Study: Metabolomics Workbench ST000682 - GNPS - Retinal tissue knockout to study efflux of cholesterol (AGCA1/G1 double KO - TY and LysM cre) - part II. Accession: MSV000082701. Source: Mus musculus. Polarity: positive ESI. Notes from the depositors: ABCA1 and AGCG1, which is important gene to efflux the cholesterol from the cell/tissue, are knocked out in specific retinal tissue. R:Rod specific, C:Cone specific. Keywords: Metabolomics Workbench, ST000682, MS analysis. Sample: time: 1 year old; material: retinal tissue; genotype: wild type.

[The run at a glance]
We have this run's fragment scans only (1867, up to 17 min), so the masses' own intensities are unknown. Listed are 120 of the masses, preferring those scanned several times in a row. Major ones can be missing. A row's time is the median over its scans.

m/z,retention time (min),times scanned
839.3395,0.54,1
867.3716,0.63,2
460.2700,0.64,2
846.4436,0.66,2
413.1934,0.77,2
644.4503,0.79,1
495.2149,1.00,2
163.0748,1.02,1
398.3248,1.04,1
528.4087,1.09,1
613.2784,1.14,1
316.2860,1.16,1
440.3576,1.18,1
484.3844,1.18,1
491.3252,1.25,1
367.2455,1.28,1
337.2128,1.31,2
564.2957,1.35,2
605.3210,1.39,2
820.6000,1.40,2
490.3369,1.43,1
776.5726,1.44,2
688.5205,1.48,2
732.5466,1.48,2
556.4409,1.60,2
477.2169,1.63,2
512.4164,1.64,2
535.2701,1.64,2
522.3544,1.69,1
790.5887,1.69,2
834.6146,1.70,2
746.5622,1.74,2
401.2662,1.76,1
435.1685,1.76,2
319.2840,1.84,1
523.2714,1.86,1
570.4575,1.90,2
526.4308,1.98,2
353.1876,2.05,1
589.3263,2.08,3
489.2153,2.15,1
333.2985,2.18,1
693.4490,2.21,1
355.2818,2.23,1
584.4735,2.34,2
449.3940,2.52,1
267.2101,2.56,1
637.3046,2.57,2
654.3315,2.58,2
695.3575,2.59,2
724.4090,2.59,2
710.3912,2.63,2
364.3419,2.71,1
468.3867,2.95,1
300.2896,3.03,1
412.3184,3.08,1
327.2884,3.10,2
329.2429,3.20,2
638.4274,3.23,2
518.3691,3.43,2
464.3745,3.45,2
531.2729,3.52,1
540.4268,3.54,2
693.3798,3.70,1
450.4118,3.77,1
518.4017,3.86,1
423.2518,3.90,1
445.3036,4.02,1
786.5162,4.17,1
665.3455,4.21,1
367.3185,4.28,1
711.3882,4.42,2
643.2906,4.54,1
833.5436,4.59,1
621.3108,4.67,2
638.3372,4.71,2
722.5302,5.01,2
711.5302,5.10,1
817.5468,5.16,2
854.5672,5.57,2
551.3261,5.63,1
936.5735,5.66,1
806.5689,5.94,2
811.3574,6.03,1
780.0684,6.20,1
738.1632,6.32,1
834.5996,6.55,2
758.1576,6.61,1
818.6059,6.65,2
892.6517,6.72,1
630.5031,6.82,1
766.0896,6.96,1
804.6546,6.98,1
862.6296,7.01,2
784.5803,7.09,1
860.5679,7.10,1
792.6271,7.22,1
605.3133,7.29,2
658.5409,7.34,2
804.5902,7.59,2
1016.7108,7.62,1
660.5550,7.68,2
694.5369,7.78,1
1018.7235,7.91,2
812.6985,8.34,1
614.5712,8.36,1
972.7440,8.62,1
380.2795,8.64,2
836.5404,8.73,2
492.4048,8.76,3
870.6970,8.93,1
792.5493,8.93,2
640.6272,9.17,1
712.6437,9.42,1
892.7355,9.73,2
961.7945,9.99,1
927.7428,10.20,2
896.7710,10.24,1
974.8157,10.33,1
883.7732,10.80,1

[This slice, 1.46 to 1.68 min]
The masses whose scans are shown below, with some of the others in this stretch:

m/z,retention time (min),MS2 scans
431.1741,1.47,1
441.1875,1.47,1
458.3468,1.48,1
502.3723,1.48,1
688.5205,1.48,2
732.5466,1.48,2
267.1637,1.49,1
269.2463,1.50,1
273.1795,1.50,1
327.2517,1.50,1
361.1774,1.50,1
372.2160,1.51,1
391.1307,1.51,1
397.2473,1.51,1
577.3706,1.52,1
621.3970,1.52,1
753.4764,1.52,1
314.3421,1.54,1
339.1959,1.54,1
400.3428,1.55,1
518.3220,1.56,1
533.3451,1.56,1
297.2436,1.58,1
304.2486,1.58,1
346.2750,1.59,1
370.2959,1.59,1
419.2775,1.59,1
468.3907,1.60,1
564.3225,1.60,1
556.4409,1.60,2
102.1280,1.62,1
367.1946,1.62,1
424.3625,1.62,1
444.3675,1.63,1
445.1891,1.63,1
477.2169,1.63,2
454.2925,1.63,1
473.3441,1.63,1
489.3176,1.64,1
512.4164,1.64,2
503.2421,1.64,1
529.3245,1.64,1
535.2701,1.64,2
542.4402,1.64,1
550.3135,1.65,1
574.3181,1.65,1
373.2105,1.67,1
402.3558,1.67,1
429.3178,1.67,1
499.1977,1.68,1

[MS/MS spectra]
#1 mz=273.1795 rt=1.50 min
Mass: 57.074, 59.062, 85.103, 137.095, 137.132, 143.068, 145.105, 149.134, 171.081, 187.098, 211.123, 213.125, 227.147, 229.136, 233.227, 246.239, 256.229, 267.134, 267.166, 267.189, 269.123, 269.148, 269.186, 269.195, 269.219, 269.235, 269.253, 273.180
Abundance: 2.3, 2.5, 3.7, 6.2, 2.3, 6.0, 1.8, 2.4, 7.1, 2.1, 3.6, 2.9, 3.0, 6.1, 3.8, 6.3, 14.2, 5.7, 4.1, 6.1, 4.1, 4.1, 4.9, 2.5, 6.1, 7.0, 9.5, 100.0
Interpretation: Fragments with one fitting formula: 137.132 C10H17+. No confident formula. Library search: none.

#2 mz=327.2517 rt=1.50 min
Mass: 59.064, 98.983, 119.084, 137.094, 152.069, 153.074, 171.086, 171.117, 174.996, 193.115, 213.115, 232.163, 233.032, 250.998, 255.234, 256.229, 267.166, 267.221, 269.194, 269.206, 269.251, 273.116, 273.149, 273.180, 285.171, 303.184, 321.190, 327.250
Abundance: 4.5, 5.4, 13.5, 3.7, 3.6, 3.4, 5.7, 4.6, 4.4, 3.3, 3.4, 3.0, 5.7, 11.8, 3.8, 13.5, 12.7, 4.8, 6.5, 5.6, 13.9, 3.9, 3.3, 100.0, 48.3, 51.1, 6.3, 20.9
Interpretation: Ion formula probably C19H35O4+. The call may need more than this one scan. Some main peaks are unassigned, so the spectrum may be mixed.

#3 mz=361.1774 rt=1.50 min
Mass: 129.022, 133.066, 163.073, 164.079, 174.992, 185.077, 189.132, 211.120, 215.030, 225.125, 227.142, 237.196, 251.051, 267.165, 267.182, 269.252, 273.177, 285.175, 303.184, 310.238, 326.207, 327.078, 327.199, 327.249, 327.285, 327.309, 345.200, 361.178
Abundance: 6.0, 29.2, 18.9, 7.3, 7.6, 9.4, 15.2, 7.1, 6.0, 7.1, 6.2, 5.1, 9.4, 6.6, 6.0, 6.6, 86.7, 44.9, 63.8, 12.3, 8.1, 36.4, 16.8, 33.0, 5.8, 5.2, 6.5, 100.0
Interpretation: Ion formula probably C22H26NaO3+. Another ion of the same compound would help confirm this. Some main peaks are unassigned, so the spectrum may be mixed.

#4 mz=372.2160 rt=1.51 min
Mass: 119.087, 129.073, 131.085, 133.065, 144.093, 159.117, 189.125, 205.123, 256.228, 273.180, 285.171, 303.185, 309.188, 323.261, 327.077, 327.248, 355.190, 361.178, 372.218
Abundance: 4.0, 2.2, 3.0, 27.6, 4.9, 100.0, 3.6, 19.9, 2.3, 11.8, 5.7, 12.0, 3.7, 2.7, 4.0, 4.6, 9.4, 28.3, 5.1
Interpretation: Likely formula C22H26O4 ([M+NH4]+, ion C22H30NO4+). (p = 0.94).
Peaks: 372.218 precursor | 355.190 C22H27O4+ (loss of NH3) | 303.185 C18H25NO3+• | 205.123 C13H17O2+ (loss of C9H13NO2) | 159.117 C12H15+ | 133.065 C9H9O+

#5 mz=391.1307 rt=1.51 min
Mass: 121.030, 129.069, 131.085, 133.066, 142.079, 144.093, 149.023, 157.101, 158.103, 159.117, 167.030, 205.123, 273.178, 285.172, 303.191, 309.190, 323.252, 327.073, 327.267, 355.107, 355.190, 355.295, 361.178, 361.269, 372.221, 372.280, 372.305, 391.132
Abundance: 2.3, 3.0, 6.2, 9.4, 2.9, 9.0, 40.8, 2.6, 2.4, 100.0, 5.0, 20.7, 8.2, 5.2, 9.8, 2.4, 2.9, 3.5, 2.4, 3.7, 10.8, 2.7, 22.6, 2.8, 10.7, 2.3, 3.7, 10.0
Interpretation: Fragments with one fitting formula: 159.117 C12H15+, 131.085 C10H11+. No confident formula. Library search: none.

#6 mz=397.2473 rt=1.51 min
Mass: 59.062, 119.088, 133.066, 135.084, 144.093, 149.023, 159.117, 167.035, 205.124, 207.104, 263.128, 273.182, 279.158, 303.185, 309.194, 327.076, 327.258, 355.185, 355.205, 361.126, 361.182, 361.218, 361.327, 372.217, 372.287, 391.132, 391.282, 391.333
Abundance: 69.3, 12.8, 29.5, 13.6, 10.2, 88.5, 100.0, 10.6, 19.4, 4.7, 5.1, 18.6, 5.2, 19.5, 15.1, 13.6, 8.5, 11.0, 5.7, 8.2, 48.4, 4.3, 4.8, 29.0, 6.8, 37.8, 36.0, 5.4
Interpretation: Ion formula probably C24H33N2O3+.

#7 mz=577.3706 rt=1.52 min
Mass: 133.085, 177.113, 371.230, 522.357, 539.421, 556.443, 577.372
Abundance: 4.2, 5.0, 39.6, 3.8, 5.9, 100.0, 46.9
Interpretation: The ion is C28H58KO9+. Another ion of the same compound would help confirm this. Some main peaks are unassigned, so the spectrum may be mixed.

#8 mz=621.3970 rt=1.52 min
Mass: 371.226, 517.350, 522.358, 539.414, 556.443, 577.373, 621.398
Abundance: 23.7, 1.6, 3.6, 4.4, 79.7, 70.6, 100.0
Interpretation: The ion is C30H62KO10+. Another ion of the same compound would help confirm this. (p = 0.98).
Peaks: 621.398 precursor | 577.373 C28H58KO9+ (loss of C2H4O) | 539.414 C28H59O9+ (loss of C2H3KO) | 371.226 C16H35O9+

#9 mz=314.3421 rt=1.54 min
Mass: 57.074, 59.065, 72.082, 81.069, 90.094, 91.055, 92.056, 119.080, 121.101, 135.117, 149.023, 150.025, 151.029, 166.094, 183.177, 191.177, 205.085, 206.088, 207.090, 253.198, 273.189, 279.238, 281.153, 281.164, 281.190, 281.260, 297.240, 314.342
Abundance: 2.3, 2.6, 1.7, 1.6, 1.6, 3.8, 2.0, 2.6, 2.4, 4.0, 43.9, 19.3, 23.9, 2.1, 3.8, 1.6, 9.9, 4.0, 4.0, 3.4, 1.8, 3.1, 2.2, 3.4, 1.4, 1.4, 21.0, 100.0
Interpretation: Ion formula probably C20H44NO+. Possibly formed in the source. Some main peaks are unassigned, so the spectrum may be mixed.

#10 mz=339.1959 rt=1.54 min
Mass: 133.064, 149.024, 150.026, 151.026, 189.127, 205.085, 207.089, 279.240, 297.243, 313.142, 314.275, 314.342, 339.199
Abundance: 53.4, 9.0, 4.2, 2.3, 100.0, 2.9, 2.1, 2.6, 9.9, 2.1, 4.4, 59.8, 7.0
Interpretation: Ion formula probably C22H27O3+. (p = 0.83).
Peaks: 339.199 precursor | 189.127 C13H17O+ (loss of C9H10O2) | 149.024 C8H5O3+ (loss of C14H22) | 133.064 C9H9O+

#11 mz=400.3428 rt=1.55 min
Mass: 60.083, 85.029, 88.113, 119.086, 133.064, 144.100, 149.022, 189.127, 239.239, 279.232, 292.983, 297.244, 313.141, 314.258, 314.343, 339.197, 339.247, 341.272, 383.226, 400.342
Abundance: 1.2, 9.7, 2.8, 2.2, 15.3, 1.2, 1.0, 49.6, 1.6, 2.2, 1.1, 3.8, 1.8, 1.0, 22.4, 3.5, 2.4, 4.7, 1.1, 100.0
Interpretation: The ion is C23H46NO4+. (p = 0.93).
Peaks: 400.342 precursor | 314.343 C20H44NO+ (loss of C3H2O3) | 297.244 C18H33O3+ (loss of C5H13NO) | 189.127 C13H17O+ | 133.064 C9H9O+ | 119.086 C9H11+ | 88.113 C5H14N+ | 85.029 C4H5O2+

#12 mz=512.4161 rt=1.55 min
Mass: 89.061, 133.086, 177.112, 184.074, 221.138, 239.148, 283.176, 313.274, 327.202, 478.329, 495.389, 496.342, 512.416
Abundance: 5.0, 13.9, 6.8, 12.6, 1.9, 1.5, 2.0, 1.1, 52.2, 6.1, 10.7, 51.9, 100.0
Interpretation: Likely formula C26H54O8 ([M+NH4]+, ion C26H58NO8+). (p = 0.98). Class: Organooxygen compounds.
Peaks: 512.416 precursor | 495.389 C26H55O8+ (loss of NH3) | 327.202 C14H31O8+ (loss of C12H27N) | 177.112 C8H17O4+ | 133.086 C6H13O3+
Candidates for C26H54O8 [M+NH4]+, with the chance of each: 0.24 Dodecylheptaglycol, CCCCCCCCCCCCOCCOCCOCCOCCOCCOCCOCCO | 0.04 CCCCCCCCCCC(C)OCCOCCOCCOCCOCCOCCOCCO (in silico) | 0.04 CCCCCCCC(CCCC)OCCOCCOCCOCCOCCOCCOCCO | 0.68 other

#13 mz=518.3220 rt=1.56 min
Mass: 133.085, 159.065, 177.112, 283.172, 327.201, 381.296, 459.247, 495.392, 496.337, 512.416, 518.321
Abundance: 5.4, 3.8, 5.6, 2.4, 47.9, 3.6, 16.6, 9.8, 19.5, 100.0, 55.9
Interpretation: The ion is C24H50NNaO7P+.

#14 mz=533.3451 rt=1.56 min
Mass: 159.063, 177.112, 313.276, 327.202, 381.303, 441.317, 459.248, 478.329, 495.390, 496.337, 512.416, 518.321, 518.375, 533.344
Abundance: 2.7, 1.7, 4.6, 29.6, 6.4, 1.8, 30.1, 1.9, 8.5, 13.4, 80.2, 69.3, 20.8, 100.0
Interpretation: Appears at about the same time as scan 12, and together they fit one molecule, C26H54O8, as [M+NH4]+ there and [M+K]+ here. So this ion is probably C26H54KO8+.

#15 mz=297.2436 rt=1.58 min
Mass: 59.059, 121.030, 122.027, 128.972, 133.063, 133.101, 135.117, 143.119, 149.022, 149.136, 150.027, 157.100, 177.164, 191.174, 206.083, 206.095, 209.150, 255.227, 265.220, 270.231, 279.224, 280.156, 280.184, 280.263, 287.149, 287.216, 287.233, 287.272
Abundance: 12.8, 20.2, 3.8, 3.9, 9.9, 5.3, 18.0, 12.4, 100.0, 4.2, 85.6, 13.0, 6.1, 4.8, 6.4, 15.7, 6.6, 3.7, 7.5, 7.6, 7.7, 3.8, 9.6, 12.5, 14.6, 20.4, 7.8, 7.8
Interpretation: Fragments with one fitting formula: 135.117 C10H15+. No confident formula. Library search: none.

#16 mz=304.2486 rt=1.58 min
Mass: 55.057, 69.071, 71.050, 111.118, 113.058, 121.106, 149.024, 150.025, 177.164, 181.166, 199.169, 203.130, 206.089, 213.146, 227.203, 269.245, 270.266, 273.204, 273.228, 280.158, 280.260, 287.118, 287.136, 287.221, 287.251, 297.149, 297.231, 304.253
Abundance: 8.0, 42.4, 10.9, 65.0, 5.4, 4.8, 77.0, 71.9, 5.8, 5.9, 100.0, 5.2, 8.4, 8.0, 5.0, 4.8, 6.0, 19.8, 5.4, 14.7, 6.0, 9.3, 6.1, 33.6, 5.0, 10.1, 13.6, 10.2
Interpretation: Ion formula probably C16H34NO4+. (p = 0.84).
Peaks: 287.221 C16H31O4+ (loss of NH3) | 199.169 C12H23O2+ (loss of C4H11NO2) | 177.164 C13H21+ | 111.118 C8H15+ (loss of C8H19NO4) | 69.071 C5H9+

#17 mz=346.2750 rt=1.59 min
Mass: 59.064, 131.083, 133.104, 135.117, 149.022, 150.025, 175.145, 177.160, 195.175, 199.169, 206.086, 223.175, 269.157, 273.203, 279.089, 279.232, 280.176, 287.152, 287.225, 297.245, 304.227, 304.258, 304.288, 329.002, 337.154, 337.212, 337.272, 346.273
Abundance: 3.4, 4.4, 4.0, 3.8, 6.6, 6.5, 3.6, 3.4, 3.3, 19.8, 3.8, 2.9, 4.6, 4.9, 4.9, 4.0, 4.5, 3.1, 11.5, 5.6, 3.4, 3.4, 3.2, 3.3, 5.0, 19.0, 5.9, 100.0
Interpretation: Ion formula probably C22H36NO2+.

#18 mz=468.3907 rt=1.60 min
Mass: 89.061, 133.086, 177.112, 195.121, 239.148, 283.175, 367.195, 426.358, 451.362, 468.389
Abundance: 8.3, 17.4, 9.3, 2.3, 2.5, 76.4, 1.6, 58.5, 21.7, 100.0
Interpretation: Likely formula C24H50O7 ([M+NH4]+, ion C24H54NO7+). (p = 0.95). Class: Organooxygen compounds.
Peaks: 468.389 precursor | 451.362 C24H51O7+ (loss of NH3) | 283.175 C12H27O7+ (loss of C12H27N)
Candidates for C24H50O7 [M+NH4]+, with the chance of each: 0.45 Hexaethylene glycol monododecyl ether, CCCCCCCCCCCCOCCOCCOCCOCCOCCOCCO | 0.04 CCCCCCCCCCC(C)OCCOCCOCCOCCOCCOCCO (in silico) | 0.03 CCCCCCCC(CCCC)OCCOCCOCCOCCOCCOCCO | 0.48 other

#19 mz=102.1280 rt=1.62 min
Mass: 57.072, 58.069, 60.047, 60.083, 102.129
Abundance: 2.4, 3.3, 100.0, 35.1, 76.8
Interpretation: Ion formula probably C6H16N+. Some main peaks are unassigned, so the spectrum may be mixed.

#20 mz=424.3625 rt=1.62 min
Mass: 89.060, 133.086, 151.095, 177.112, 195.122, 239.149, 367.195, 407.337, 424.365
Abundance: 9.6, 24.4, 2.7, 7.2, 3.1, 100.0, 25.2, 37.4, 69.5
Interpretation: [M+NH4]+ of C22H46O6; probably Laureth-5, CCCCCCCCCCCCOCCOCCOCCOCCOCCO or a near isomer. (p = 0.78). Class: Organooxygen compounds.
Peaks: 424.365 precursor | 407.337 C22H47O6+ (loss of NH3) | 239.149 C10H23O6+ (loss of C12H27N)

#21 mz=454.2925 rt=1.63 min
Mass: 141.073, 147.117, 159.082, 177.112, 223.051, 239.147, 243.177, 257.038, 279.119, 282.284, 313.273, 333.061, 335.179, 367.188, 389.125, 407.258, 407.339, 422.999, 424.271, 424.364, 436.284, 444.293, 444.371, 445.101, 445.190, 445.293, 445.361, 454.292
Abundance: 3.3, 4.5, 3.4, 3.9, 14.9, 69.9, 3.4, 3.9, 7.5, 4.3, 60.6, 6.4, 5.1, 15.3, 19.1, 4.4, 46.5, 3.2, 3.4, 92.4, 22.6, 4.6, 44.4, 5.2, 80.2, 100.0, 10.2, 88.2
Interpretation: Lipid: LPE 16:0 (C21H44NO7P, [M+H]+).
Peaks: 454.292 precursor | 436.284 C21H43NO6P+ (loss of H2O) | 407.258 C20H40O6P+ (loss of CH5NO) | 367.188 C16H32O7P+ (loss of C5H13N) | 313.273 C19H37O3+ (loss of C2H8NO4P) | 223.051 C11H12O3P+ | 147.117 C11H15+

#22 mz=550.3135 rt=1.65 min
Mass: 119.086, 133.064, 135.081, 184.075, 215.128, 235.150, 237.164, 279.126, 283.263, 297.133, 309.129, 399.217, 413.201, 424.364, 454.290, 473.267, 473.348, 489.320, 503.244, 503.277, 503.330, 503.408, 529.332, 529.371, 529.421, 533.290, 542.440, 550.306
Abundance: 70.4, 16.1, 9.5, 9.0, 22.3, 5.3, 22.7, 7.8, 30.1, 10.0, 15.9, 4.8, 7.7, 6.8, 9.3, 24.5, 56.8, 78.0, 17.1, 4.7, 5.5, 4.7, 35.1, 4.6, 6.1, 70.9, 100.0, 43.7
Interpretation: Neutral losses: NH3 to 533.290. Fragments with one fitting formula: 135.081 C9H11O+, 119.086 C9H11+. No confident formula. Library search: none.

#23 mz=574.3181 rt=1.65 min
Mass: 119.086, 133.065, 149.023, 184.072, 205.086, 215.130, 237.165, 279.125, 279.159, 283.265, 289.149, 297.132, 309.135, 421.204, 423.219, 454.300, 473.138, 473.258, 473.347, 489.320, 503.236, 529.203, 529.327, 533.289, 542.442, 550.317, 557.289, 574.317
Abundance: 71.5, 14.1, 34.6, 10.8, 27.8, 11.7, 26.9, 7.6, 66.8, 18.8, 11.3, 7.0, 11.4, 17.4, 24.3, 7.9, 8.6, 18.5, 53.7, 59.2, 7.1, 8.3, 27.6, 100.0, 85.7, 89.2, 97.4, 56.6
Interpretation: Fragments with one fitting formula: 119.086 C9H11+. No confident formula. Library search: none.

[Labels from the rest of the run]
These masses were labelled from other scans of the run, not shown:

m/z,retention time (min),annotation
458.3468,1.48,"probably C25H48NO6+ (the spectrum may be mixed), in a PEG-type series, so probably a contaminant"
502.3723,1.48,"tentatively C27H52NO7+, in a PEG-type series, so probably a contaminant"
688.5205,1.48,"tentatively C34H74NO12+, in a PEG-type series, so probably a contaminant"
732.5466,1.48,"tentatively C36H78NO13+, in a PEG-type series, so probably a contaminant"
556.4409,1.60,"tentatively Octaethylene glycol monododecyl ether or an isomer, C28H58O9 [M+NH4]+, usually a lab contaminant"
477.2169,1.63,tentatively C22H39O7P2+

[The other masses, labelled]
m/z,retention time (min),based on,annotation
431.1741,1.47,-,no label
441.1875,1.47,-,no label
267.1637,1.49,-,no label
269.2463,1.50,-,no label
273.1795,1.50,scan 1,no label
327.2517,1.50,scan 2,tentatively C19H35O4+ (the spectrum may be mixed)
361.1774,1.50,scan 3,tentatively C22H26NaO3+ (the spectrum may be mixed)
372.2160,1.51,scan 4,probably C22H26O4 [M+NH4]+
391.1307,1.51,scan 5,no label
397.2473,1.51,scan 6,tentatively C24H33N2O3+
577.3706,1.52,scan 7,"probably C28H58KO9+ (the spectrum may be mixed), in a PEG-type series, so probably a contaminant"
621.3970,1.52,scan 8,"probably C30H62KO10+, in a PEG-type series, so probably a contaminant"
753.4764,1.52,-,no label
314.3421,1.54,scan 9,tentatively C20H44NO+ (the spectrum may be mixed)
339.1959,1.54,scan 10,tentatively C22H27O3+
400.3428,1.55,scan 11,C23H46NO4+
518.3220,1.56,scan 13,probably C24H50NNaO7P+
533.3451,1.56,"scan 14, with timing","probably [M+K]+ of the molecule that gives 512.4164 (C26H54O8), in a PEG-type series, so probably a contaminant"
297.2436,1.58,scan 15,no label
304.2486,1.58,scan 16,tentatively C16H34NO4+
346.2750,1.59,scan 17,tentatively C22H36NO2+
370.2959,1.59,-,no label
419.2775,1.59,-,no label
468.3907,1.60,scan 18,"probably C24H50O7 [M+NH4]+, in a PEG-type series, so probably a contaminant"
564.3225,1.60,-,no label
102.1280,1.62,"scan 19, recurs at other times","tentatively C6H16N+ (the spectrum may be mixed) (perhaps background, or a peak's tail)"
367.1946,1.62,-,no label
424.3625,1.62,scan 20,"likely Laureth-5 or an isomer, C22H46O6 [M+NH4]+, usually a lab contaminant"
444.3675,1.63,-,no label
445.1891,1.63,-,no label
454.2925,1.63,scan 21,"LPE 16:0, C21H44NO7P [M+H]+"
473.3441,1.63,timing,"probably [M+Na]+ of the molecule that gives 468.3907 (C24H50O7), in a PEG-type series, so probably a contaminant"
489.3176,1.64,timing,"probably [M+K]+ of the molecule that gives 468.3907 (C24H50O7), in a PEG-type series, so probably a contaminant"
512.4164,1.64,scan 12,"probably C26H54O8 [M+NH4]+, in a PEG-type series, so probably a contaminant"
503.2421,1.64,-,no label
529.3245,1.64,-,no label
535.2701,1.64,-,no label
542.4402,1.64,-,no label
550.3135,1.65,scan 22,no label
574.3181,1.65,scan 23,no label
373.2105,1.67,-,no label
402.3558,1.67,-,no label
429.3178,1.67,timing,"probably [M+Na]+ of the molecule that gives 424.3625 (likely Laureth-5 or an isomer), usually a lab contaminant"
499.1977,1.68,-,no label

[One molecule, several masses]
- At 1.60 min, 3 masses probably come from one molecule, C24H50O7, in a PEG-type series, so probably a contaminant: 468.3907 [M+NH4]+, 473.3441 [M+Na]+ and 489.3176 [M+K]+.
- At 1.62 min, 2 masses probably come from one molecule, likely Laureth-5 or an isomer (C22H46O6), usually a lab contaminant: 424.3625 [M+NH4]+ and 429.3178 [M+Na]+.
- At 1.64 min, 2 masses probably come from one molecule, C26H54O8, in a PEG-type series, so probably a contaminant: 512.4164 [M+NH4]+ and 533.3451 [M+K]+.